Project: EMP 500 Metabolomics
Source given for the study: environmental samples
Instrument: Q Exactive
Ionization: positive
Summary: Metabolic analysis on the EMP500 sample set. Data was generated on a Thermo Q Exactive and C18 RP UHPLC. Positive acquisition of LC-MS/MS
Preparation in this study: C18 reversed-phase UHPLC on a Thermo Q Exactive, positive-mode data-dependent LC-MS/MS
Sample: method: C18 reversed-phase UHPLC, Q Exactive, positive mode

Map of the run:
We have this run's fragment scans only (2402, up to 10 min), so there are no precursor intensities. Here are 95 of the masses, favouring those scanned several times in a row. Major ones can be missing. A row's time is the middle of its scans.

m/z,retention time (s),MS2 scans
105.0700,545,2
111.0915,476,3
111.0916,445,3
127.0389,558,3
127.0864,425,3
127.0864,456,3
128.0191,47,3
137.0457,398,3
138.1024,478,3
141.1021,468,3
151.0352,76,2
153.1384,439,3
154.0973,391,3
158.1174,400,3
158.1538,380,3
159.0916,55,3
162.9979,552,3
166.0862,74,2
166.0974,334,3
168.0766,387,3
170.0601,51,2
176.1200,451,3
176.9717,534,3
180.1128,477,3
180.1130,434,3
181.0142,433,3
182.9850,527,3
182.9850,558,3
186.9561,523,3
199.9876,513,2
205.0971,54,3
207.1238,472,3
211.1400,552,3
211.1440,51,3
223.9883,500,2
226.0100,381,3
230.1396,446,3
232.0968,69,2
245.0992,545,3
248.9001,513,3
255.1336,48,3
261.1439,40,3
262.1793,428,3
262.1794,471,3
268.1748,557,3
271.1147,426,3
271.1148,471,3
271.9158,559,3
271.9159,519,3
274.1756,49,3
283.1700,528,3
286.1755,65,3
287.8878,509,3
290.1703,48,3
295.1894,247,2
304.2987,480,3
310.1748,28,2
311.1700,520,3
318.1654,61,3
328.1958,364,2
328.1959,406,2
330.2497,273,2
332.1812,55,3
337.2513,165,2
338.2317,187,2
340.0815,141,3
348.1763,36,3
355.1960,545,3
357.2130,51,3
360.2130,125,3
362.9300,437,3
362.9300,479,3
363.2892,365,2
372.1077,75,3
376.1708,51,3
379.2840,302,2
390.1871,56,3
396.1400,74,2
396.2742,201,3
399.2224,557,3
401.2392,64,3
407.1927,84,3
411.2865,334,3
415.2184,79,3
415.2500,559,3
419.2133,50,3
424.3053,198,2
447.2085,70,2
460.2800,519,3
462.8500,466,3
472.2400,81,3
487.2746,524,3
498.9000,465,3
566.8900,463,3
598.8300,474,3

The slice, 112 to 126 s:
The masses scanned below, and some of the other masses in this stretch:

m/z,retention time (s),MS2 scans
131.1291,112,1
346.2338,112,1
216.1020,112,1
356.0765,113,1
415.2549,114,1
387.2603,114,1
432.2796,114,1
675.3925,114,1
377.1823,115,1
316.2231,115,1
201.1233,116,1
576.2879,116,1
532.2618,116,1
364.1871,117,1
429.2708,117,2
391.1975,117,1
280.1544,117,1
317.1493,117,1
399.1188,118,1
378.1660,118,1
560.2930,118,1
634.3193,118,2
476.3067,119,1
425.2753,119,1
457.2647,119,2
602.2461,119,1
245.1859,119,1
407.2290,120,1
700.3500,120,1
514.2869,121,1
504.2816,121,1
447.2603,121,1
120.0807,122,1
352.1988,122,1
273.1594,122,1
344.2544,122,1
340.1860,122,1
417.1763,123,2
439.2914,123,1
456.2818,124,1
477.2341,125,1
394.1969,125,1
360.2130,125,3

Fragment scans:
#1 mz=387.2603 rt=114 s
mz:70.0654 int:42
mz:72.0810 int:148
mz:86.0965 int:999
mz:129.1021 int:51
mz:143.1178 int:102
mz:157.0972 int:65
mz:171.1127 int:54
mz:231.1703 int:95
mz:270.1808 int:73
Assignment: Ion C18H35N4O5+, likely [M+H]+ of C18H34N4O5; structure open.
Peak formulas, by exact mass:
270.1808: C13H24N3O3+
231.1703: C11H23N2O3+
171.1127: C8H15N2O2+
157.0972: C7H13N2O2+
143.1178: C7H15N2O+
129.1021: C6H13N2O+
86.0965: C5H12N+
72.0810: C4H10N+
70.0654: C4H8N+

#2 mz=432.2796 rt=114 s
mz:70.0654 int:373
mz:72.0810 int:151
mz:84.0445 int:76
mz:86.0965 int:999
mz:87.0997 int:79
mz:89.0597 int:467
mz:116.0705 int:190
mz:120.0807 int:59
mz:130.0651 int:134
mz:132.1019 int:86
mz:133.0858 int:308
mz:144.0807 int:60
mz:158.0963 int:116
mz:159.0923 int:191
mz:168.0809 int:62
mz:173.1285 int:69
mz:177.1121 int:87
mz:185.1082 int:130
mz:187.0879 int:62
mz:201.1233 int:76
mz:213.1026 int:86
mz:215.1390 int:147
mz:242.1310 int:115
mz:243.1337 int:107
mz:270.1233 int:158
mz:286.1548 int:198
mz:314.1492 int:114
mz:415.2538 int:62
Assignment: Tentative composition C18H42NO10+. The call may need more than this one scan.
Peak formulas, by exact mass:
415.2538: C18H39O10+ loss of NH3
177.1121: C8H17O4+
168.0809: C12H10N+
158.0963: C11H12N+
133.0858: C6H13O3+
89.0597: C4H9O2+

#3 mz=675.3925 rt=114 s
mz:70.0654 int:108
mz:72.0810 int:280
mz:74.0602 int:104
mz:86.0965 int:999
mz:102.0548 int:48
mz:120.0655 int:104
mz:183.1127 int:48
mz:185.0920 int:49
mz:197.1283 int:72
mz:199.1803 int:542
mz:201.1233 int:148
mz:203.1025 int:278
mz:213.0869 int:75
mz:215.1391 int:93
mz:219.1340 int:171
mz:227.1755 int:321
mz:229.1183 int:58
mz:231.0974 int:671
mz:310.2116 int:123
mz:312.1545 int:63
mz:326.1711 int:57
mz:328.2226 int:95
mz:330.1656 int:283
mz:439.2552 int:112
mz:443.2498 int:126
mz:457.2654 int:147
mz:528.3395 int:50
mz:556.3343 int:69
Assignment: Ion C30H55N6O11+, likely [M+H]+ of C30H54N6O11; structure open.
Peak formulas, by exact mass:
556.3343: C26H46N5O8+
330.1656: C14H24N3O6+
328.2226: C16H30N3O4+
326.1711: C15H24N3O5+
312.1545: C14H22N3O5+
310.2116: C16H28N3O3+
231.0974: C9H15N2O5+
229.1183: C10H17N2O4+
227.1755: C12H23N2O2+
219.1340: C9H19N2O4+
215.1391: C10H19N2O3+
213.0869: C9H13N2O4+
203.1025: C8H15N2O4+
201.1233: C9H17N2O3+
199.1803: C11H23N2O+
197.1283: C10H17N2O2+
185.0920: C8H13N2O3+
183.1127: C9H15N2O2+
120.0655: C4H10NO3+
102.0548: C4H8NO2+
86.0965: C5H12N+
74.0602: C3H8NO+
72.0810: C4H10N+
70.0654: C4H8N+

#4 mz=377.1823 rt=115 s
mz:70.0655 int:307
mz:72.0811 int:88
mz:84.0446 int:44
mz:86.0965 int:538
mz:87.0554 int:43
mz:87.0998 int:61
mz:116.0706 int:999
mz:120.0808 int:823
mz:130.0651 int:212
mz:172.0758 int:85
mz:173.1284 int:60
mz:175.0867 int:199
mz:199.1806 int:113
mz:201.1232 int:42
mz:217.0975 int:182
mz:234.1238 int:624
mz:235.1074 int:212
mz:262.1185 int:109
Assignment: Tentatively Asn-Phe-Pro, NC(=O)CC(N)C(=O)NC(Cc1ccccc1)C(=O)N1CCCC1C(=O)O or a related isomer (C18H24N4O5, [M+H]+). Class: Carboxylic acids and derivatives.
Peak formulas, by exact mass:
262.1185: C13H16N3O3+
235.1074: C12H15N2O3+
234.1238: C12H16N3O2+
217.0975: C12H13N2O2+
201.1232: C9H17N2O3+
175.0867: C10H11N2O+
173.1284: C8H17N2O2+
172.0758: C11H10NO+
130.0651: C9H8N+
120.0808: C8H10N+
116.0706: C5H10NO2+
87.0554: C3H7N2O+
86.0965: C5H12N+
84.0446: C4H6NO+
72.0811: C4H10N+
70.0655: C4H8N+

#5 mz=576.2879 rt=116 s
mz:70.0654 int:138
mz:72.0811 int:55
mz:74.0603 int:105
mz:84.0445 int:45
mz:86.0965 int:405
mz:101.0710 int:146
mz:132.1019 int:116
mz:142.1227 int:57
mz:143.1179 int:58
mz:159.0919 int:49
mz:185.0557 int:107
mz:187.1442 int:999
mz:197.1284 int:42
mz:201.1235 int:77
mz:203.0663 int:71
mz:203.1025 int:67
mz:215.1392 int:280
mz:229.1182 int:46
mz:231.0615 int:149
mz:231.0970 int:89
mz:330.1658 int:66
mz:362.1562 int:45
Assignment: Tentative composition C24H42N5O11+.
Peak formulas, by exact mass:
362.1562: C14H24N3O8+
330.1658: C14H24N3O6+
231.0970: C9H15N2O5+
231.0615: C8H11N2O6+
229.1182: C10H17N2O4+
215.1392: C10H19N2O3+
203.1025: C8H15N2O4+
203.0663: C7H11N2O5+
201.1235: C9H17N2O3+
197.1284: C10H17N2O2+
187.1442: C9H19N2O2+
185.0557: C7H9N2O4+
159.0919: C10H11N2+
143.1179: C7H15N2O+
142.1227: C8H16NO+
132.1019: C6H14NO2+
101.0710: C4H9N2O+
86.0965: C5H12N+
84.0445: C4H6NO+
74.0603: C3H8NO+
72.0811: C4H10N+
70.0654: C4H8N+

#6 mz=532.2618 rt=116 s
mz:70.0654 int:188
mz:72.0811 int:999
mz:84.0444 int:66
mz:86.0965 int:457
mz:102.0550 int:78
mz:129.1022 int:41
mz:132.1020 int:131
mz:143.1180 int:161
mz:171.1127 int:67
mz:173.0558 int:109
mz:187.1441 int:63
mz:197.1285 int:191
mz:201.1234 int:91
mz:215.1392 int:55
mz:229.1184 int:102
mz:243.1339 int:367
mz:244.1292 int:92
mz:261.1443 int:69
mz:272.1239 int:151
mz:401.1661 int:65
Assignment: Tentative composition C22H38N5O10+.
Peak formulas, by exact mass:
401.1661: C16H25N4O8+
272.1239: C11H18N3O5+
261.1443: C11H21N2O5+
244.1292: C10H18N3O4+
243.1339: C11H19N2O4+
229.1184: C10H17N2O4+
215.1392: C10H19N2O3+
201.1234: C9H17N2O3+
197.1285: C10H17N2O2+
187.1441: C9H19N2O2+
173.0558: C6H9N2O4+
171.1127: C8H15N2O2+
143.1180: C7H15N2O+
132.1020: C6H14NO2+
129.1022: C6H13N2O+
102.0550: C4H8NO2+
86.0965: C5H12N+
84.0444: C4H6NO+
72.0811: C4H10N+
70.0654: C4H8N+
Possible structures for C22H37N5O10 [M+H]+ (probability):
CC(C)CC(N)C(=O)NC(CCC(=O)O)C(=O)NC(C(=O)NC(CC(=O)O)C(=O)NCC(=O)O)C(C)C 0.19
something else 0.81

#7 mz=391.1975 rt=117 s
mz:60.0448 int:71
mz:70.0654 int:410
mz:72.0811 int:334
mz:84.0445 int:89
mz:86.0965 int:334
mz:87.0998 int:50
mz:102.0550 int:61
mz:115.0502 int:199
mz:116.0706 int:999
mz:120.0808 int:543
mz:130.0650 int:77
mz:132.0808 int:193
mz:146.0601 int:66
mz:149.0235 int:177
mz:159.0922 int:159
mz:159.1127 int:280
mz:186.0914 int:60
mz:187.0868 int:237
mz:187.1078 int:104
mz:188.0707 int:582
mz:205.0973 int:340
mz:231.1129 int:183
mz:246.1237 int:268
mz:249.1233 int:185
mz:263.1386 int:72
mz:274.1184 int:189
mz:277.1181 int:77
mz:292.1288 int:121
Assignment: Ion C19H27N4O5+, likely [M+H]+ of C19H26N4O5; structure open.
Peak formulas, by exact mass:
292.1288: C14H18N3O4+ loss of C5H9NO
277.1181: C14H17N2O4+
274.1184: C14H16N3O3+
263.1386: C14H19N2O3+
249.1233: C13H17N2O3+
246.1237: C13H16N3O2+
231.1129: C13H15N2O2+
205.0973: C11H13N2O2+
188.0707: C11H10NO2+
187.1078: C8H15N2O3+
187.0868: C11H11N2O+
186.0914: C12H12NO+
159.1127: C7H15N2O2+
159.0922: C10H11N2+
149.0235: C8H5O3+
146.0601: C9H8NO+
132.0808: C9H10N+
130.0650: C9H8N+
120.0808: C8H10N+
116.0706: C5H10NO2+
115.0502: C4H7N2O2+
102.0550: C4H8NO2+
86.0965: C5H12N+
84.0445: C4H6NO+
72.0811: C4H10N+
70.0654: C4H8N+
60.0448: C2H6NO+
Possible structures for C19H26N4O5 [M+H]+ (probability):
CC(C)C(N)C(=O)NC(CO)C(=O)NC(Cc1c[nH]c2ccccc12)C(=O)O 0.14
CC(C)C(NC(=O)C(N)CO)C(=O)NC(Cc1c[nH]c2ccccc12)C(=O)O 0.13
CC(C)C(N)C(=O)OCC(N)C(=O)NC(Cc1c[nH]c2ccccc12)C(=O)O (in silico) 0.03
something else 0.70

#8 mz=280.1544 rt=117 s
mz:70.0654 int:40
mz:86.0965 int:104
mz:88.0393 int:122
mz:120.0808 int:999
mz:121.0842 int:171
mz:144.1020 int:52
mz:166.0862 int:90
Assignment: The ion is C15H22NO4+. Class: Carboxylic acids and derivatives.
Peak formulas, by exact mass:
166.0862: C9H12NO2+
144.1020: C7H14NO2+
120.0808: C8H10N+
88.0393: C3H6NO2+
86.0965: C5H12N+
70.0654: C4H8N+

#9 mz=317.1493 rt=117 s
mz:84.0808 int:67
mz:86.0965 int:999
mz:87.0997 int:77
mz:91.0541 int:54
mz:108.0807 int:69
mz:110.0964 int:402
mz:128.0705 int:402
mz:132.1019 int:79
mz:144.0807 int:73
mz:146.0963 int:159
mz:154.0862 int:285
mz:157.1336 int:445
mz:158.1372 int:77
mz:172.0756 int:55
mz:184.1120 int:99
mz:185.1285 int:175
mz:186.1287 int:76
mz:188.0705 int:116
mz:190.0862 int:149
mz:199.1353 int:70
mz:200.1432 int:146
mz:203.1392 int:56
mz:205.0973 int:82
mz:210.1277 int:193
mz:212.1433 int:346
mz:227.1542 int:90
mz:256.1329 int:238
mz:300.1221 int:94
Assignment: Tentative composition C17H21N2O4+.
Peak formulas, by exact mass:
300.1221: C17H18NO4+ loss of NH3
256.1329: C16H18NO2+ loss of CH3NO2
227.1542: C15H19N2+ loss of C2H2O4
212.1433: C15H18N+
210.1277: C15H16N+
205.0973: C11H13N2O2+
200.1432: C14H18N+
190.0862: C11H12NO2+
188.0705: C11H10NO2+
185.1285: C9H17N2O2+
184.1120: C13H14N+
172.0756: C11H10NO+
154.0862: C8H12NO2+
146.0963: C10H12N+
144.0807: C10H10N+
132.1019: C6H14NO2+
128.0705: C6H10NO2+
110.0964: C7H12N+
108.0807: C7H10N+
91.0541: C7H7+
86.0965: C5H12N+
84.0808: C5H10N+

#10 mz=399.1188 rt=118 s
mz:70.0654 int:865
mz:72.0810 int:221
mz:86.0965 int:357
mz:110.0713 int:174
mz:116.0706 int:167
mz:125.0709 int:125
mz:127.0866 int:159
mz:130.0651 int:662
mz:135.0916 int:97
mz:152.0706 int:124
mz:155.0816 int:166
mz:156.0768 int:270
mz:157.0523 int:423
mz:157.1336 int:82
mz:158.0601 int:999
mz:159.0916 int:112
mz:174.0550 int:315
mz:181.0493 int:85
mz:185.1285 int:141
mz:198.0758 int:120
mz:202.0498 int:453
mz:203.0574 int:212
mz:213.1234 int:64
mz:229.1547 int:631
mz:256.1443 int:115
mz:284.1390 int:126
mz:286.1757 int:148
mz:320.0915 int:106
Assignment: Fragments with one fitting formula: 159.0916 C10H11N2+, 157.1336 C8H17N2O+, 155.0816 C7H11N2O2+, 152.0706 C8H10NO2+, 135.0916 C8H11N2+, 130.0651 C9H8N+, 127.0866 C6H11N2O+, 125.0709 C6H9N2O+, 116.0706 C5H10NO2+, 110.0713 C5H8N3+, 86.0965 C5H12N+, 72.0810 C4H10N+, 70.0654 C4H8N+. Often a marker: 130.0651 (indole methylene), 110.0713 (histidine immonium), 86.0965 (leucine or isoleucine immonium); isomers are possible. No formula scored well. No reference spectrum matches.

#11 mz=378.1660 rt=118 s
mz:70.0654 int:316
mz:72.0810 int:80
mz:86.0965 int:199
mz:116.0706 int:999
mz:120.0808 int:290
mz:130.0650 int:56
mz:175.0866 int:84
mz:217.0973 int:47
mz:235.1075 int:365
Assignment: Tentatively Asp-Phe-Pro, NC(CC(=O)O)C(=O)NC(Cc1ccccc1)C(=O)N1CCCC1C(=O)O or a related isomer (C18H23N3O6, [M+H]+).
Peak formulas, by exact mass:
235.1075: C12H15N2O3+
217.0973: C12H13N2O2+
175.0866: C10H11N2O+
130.0650: C9H8N+
120.0808: C8H10N+
116.0706: C5H10NO2+
86.0965: C5H12N+
72.0810: C4H10N+
70.0654: C4H8N+

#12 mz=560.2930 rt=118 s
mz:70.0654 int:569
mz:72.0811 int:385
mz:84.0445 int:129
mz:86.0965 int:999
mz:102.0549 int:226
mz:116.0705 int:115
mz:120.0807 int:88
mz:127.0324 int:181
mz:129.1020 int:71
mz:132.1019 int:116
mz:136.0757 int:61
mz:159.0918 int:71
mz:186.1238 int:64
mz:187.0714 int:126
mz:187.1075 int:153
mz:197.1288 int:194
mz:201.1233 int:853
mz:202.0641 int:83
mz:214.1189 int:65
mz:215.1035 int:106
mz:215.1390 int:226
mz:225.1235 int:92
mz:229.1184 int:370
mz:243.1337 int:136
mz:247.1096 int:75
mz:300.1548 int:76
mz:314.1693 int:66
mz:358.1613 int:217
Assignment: Ion C24H42N5O10+, likely [M+H]+ of C24H41N5O10; structure open. A better scan would help confirm this.
Peak formulas, by exact mass:
358.1613: C15H24N3O7+
300.1548: C13H22N3O5+
243.1337: C11H19N2O4+
229.1184: C10H17N2O4+
225.1235: C11H17N2O3+
215.1390: C10H19N2O3+
215.1035: C9H15N2O4+
214.1189: C9H16N3O3+
202.0641: C15H8N+
201.1233: C9H17N2O3+
197.1288: C10H17N2O2+
187.1075: C8H15N2O3+
187.0714: C7H11N2O4+
186.1238: C8H16N3O2+
159.0918: C10H11N2+
136.0757: C8H10NO+
132.1019: C6H14NO2+
129.1020: C6H13N2O+
120.0807: C8H10N+
116.0705: C5H10NO2+
102.0549: C4H8NO2+
86.0965: C5H12N+
84.0445: C4H6NO+
72.0811: C4H10N+
70.0654: C4H8N+

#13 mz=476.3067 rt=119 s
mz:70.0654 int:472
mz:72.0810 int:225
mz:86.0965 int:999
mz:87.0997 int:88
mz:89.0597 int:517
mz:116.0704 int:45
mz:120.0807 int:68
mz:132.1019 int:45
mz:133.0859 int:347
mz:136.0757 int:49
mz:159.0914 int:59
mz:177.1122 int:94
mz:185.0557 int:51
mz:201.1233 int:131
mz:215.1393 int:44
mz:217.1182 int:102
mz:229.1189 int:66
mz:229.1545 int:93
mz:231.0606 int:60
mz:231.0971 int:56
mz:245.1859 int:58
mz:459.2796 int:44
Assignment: Tentative composition C20H46NO11+. Class: Organooxygen compounds. A better scan would help confirm this.
Peak formulas, by exact mass:
459.2796: C20H43O11+ loss of NH3
177.1122: C8H17O4+
133.0859: C6H13O3+
89.0597: C4H9O2+

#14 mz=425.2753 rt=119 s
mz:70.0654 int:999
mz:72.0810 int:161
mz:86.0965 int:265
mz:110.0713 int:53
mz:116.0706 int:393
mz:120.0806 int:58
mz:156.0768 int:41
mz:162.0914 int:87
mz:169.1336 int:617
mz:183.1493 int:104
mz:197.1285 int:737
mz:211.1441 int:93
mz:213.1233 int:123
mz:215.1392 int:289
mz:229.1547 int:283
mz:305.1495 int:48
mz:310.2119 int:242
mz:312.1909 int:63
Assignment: Ion C21H37N4O5+, likely [M+H]+ of C21H36N4O5; structure open.
Peak formulas, by exact mass:
312.1909: C15H26N3O4+
310.2119: C16H28N3O3+
229.1547: C11H21N2O3+
215.1392: C10H19N2O3+
213.1233: C10H17N2O3+
211.1441: C11H19N2O2+
197.1285: C10H17N2O2+
183.1493: C10H19N2O+
169.1336: C9H17N2O+
162.0914: C10H12NO+
156.0768: C6H10N3O2+
120.0806: C8H10N+
116.0706: C5H10NO2+
110.0713: C5H8N3+
86.0965: C5H12N+
72.0810: C4H10N+
70.0654: C4H8N+
Possible structures for C21H36N4O5 [M+H]+ (probability):
CC(C)CC(N)C(=O)N1CCCC1C(=O)NC(C(=O)N1CCCC1C(=O)O)C(C)C (in silico) 0.11
CCC(C)C(N)C(=O)N1CCCC1C(=O)NC(C(=O)N1CCCC1C(=O)O)C(C)C (in silico) 0.03
something else 0.86

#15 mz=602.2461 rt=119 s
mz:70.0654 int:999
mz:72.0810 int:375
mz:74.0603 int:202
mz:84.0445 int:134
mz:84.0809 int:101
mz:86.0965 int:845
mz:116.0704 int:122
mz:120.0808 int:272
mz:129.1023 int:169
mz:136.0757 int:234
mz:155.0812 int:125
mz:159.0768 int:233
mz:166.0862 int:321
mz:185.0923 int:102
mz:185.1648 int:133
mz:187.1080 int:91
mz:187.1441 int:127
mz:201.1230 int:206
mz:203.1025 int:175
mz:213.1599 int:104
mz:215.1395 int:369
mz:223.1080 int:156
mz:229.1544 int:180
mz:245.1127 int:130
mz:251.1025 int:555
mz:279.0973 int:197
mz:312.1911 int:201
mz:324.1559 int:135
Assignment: Fragments with one fitting formula: 136.0757 C8H10NO+, 129.1023 C6H13N2O+, 120.0808 C8H10N+, 116.0704 C5H10NO2+, 86.0965 C5H12N+, 84.0809 C5H10N+, 84.0445 C4H6NO+, 74.0603 C3H8NO+, 72.0810 C4H10N+, 70.0654 C4H8N+. Often a marker: 136.0757 (tyrosine immonium), 120.0808 (phenylalanine immonium), 86.0965 (leucine or isoleucine immonium); isomers are possible. No formula scored well. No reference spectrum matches.

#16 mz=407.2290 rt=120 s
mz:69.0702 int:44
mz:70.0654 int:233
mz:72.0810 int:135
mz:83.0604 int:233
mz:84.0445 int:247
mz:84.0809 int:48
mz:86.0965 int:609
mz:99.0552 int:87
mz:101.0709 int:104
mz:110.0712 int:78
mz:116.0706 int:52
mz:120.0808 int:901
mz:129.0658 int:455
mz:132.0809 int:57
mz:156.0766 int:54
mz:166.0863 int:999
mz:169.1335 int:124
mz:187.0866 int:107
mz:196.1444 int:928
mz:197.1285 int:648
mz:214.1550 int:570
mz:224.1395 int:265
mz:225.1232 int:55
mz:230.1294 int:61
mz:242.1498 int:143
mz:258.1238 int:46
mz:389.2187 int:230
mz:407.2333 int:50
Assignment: Tentatively Gln-Ile-Phe, CCC(C)C(NC(=O)C(N)CCC(N)=O)C(=O)NC(Cc1ccccc1)C(=O)O or a related isomer (C20H30N4O5, [M+H]+). Class: Polypeptides.
Peak formulas, by exact mass:
407.2333: C20H31N4O5+ precursor
389.2187: C20H29N4O4+ loss of H2O
258.1238: C14H16N3O2+
242.1498: C11H20N3O3+
230.1294: C13H16N3O+
225.1232: C11H17N2O3+
224.1395: C11H18N3O2+
214.1550: C10H20N3O2+
197.1285: C10H17N2O2+
196.1444: C10H18N3O+
187.0866: C11H11N2O+
169.1335: C9H17N2O+
166.0863: C9H12NO2+
156.0766: C6H10N3O2+
132.0809: C9H10N+
129.0658: C5H9N2O2+
120.0808: C8H10N+
116.0706: C5H10NO2+
110.0712: C5H8N3+
101.0709: C4H9N2O+
99.0552: C4H7N2O+
86.0965: C5H12N+
84.0809: C5H10N+
84.0445: C4H6NO+
83.0604: C4H7N2+
72.0810: C4H10N+
70.0654: C4H8N+
69.0702: C5H9+
Possible structures for C20H30N4O5 [M+H]+ (probability):
Gln-Ile-Phe, CCC(C)C(NC(=O)C(N)CCC(N)=O)C(=O)NC(Cc1ccccc1)C(=O)O 0.26
Gln-Leu-Phe, CC(C)CC(NC(=O)C(N)CCC(N)=O)C(=O)NC(Cc1ccccc1)C(=O)O 0.08
something else 0.66

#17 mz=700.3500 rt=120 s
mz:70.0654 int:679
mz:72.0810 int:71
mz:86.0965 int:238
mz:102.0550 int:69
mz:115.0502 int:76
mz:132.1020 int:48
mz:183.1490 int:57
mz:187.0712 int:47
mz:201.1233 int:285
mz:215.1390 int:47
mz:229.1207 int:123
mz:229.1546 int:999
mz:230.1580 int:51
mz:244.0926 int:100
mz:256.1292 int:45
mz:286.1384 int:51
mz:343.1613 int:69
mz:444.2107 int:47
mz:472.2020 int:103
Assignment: Ion C30H50N7O12+, likely [M+H]+ of C30H49N7O12; structure open. Class: Polypeptides.
Peak formulas, by exact mass:
472.2020: C19H30N5O9+
244.0926: C9H14N3O5+
229.1546: C11H21N2O3+
229.1207: C13H15N3O+•
215.1390: C10H19N2O3+
201.1233: C9H17N2O3+
187.0712: C7H11N2O4+
183.1490: C10H19N2O+
132.1020: C6H14NO2+
115.0502: C4H7N2O2+
102.0550: C4H8NO2+
86.0965: C5H12N+
72.0810: C4H10N+
70.0654: C4H8N+

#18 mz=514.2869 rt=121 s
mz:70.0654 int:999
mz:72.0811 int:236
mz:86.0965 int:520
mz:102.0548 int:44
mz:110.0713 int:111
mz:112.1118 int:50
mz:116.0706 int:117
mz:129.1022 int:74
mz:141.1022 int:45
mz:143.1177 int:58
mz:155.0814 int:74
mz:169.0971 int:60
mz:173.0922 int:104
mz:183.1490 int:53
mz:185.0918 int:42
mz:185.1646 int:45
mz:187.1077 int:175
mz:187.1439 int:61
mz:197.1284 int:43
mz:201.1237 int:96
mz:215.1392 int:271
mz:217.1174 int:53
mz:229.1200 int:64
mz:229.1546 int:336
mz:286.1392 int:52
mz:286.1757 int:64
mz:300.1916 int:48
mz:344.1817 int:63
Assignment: Tentative composition C23H40N5O8+.
Peak formulas, by exact mass:
344.1817: C15H26N3O6+
300.1916: C14H26N3O4+
286.1757: C13H24N3O4+
286.1392: C12H20N3O5+
229.1546: C11H21N2O3+
217.1174: C9H17N2O4+
215.1392: C10H19N2O3+
201.1237: C9H17N2O3+
197.1284: C10H17N2O2+
187.1439: C9H19N2O2+
187.1077: C8H15N2O3+
185.1646: C10H21N2O+
185.0918: C8H13N2O3+
183.1490: C10H19N2O+
173.0922: C7H13N2O3+
169.0971: C8H13N2O2+
155.0814: C7H11N2O2+
143.1177: C7H15N2O+
141.1022: C7H13N2O+
129.1022: C6H13N2O+
116.0706: C5H10NO2+
112.1118: C7H14N+
110.0713: C5H8N3+
102.0548: C4H8NO2+
86.0965: C5H12N+
72.0811: C4H10N+
70.0654: C4H8N+

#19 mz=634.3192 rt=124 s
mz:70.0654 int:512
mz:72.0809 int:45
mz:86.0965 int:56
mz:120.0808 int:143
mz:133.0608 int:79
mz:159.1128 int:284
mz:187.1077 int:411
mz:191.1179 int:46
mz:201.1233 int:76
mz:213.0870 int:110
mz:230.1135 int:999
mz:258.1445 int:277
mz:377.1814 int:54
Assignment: Fragments with one fitting formula: 159.1128 C7H15N2O2+, 120.0808 C8H10N+, 86.0965 C5H12N+, 70.0654 C4H8N+. Often a marker: 70.0654 (proline immonium); isomers are possible. No formula scored well. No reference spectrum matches.

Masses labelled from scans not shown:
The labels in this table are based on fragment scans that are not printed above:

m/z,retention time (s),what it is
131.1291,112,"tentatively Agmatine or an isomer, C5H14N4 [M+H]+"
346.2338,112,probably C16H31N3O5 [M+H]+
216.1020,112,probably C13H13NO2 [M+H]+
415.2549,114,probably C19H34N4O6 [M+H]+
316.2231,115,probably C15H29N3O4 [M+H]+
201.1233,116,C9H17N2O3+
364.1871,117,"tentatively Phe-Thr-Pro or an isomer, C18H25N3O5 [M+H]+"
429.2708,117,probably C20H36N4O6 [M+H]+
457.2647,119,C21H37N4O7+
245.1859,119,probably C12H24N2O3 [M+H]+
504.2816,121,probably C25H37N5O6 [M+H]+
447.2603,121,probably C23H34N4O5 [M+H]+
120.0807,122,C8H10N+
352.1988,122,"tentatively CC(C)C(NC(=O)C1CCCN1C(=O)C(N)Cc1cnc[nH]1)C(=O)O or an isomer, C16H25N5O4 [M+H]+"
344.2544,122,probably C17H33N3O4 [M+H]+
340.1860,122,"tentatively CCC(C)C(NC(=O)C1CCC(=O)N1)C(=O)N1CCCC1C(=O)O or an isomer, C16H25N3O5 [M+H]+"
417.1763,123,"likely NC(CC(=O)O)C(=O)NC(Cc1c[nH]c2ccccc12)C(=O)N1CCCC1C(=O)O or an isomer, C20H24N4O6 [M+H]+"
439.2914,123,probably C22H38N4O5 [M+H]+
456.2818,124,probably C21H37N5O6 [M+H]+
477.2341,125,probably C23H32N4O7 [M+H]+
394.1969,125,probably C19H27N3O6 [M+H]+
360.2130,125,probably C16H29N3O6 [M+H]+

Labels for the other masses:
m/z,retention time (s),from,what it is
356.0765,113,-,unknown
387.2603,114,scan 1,probably C18H34N4O5 [M+H]+
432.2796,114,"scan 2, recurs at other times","tentatively C18H42NO10+ (perhaps background, or a peak's tail)"
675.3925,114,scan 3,probably C30H54N6O11 [M+H]+
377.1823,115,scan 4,"tentatively Asn-Phe-Pro or an isomer, C18H24N4O5 [M+H]+"
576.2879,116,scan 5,tentatively C24H42N5O11+
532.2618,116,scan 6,tentatively C22H38N5O10+
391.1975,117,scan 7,probably C19H26N4O5 [M+H]+
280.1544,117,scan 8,C15H22NO4+
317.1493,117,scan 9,tentatively C17H21N2O4+
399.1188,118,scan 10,unknown
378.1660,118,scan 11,"tentatively Asp-Phe-Pro or an isomer, C18H23N3O6 [M+H]+"
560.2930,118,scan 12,probably C24H41N5O10 [M+H]+
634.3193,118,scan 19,unknown
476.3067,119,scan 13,tentatively C20H46NO11+
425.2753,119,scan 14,probably C21H36N4O5 [M+H]+
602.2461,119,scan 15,unknown
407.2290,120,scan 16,"tentatively Gln-Ile-Phe or an isomer, C20H30N4O5 [M+H]+"
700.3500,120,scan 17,probably C30H49N7O12 [M+H]+
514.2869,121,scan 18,tentatively C23H40N5O8+
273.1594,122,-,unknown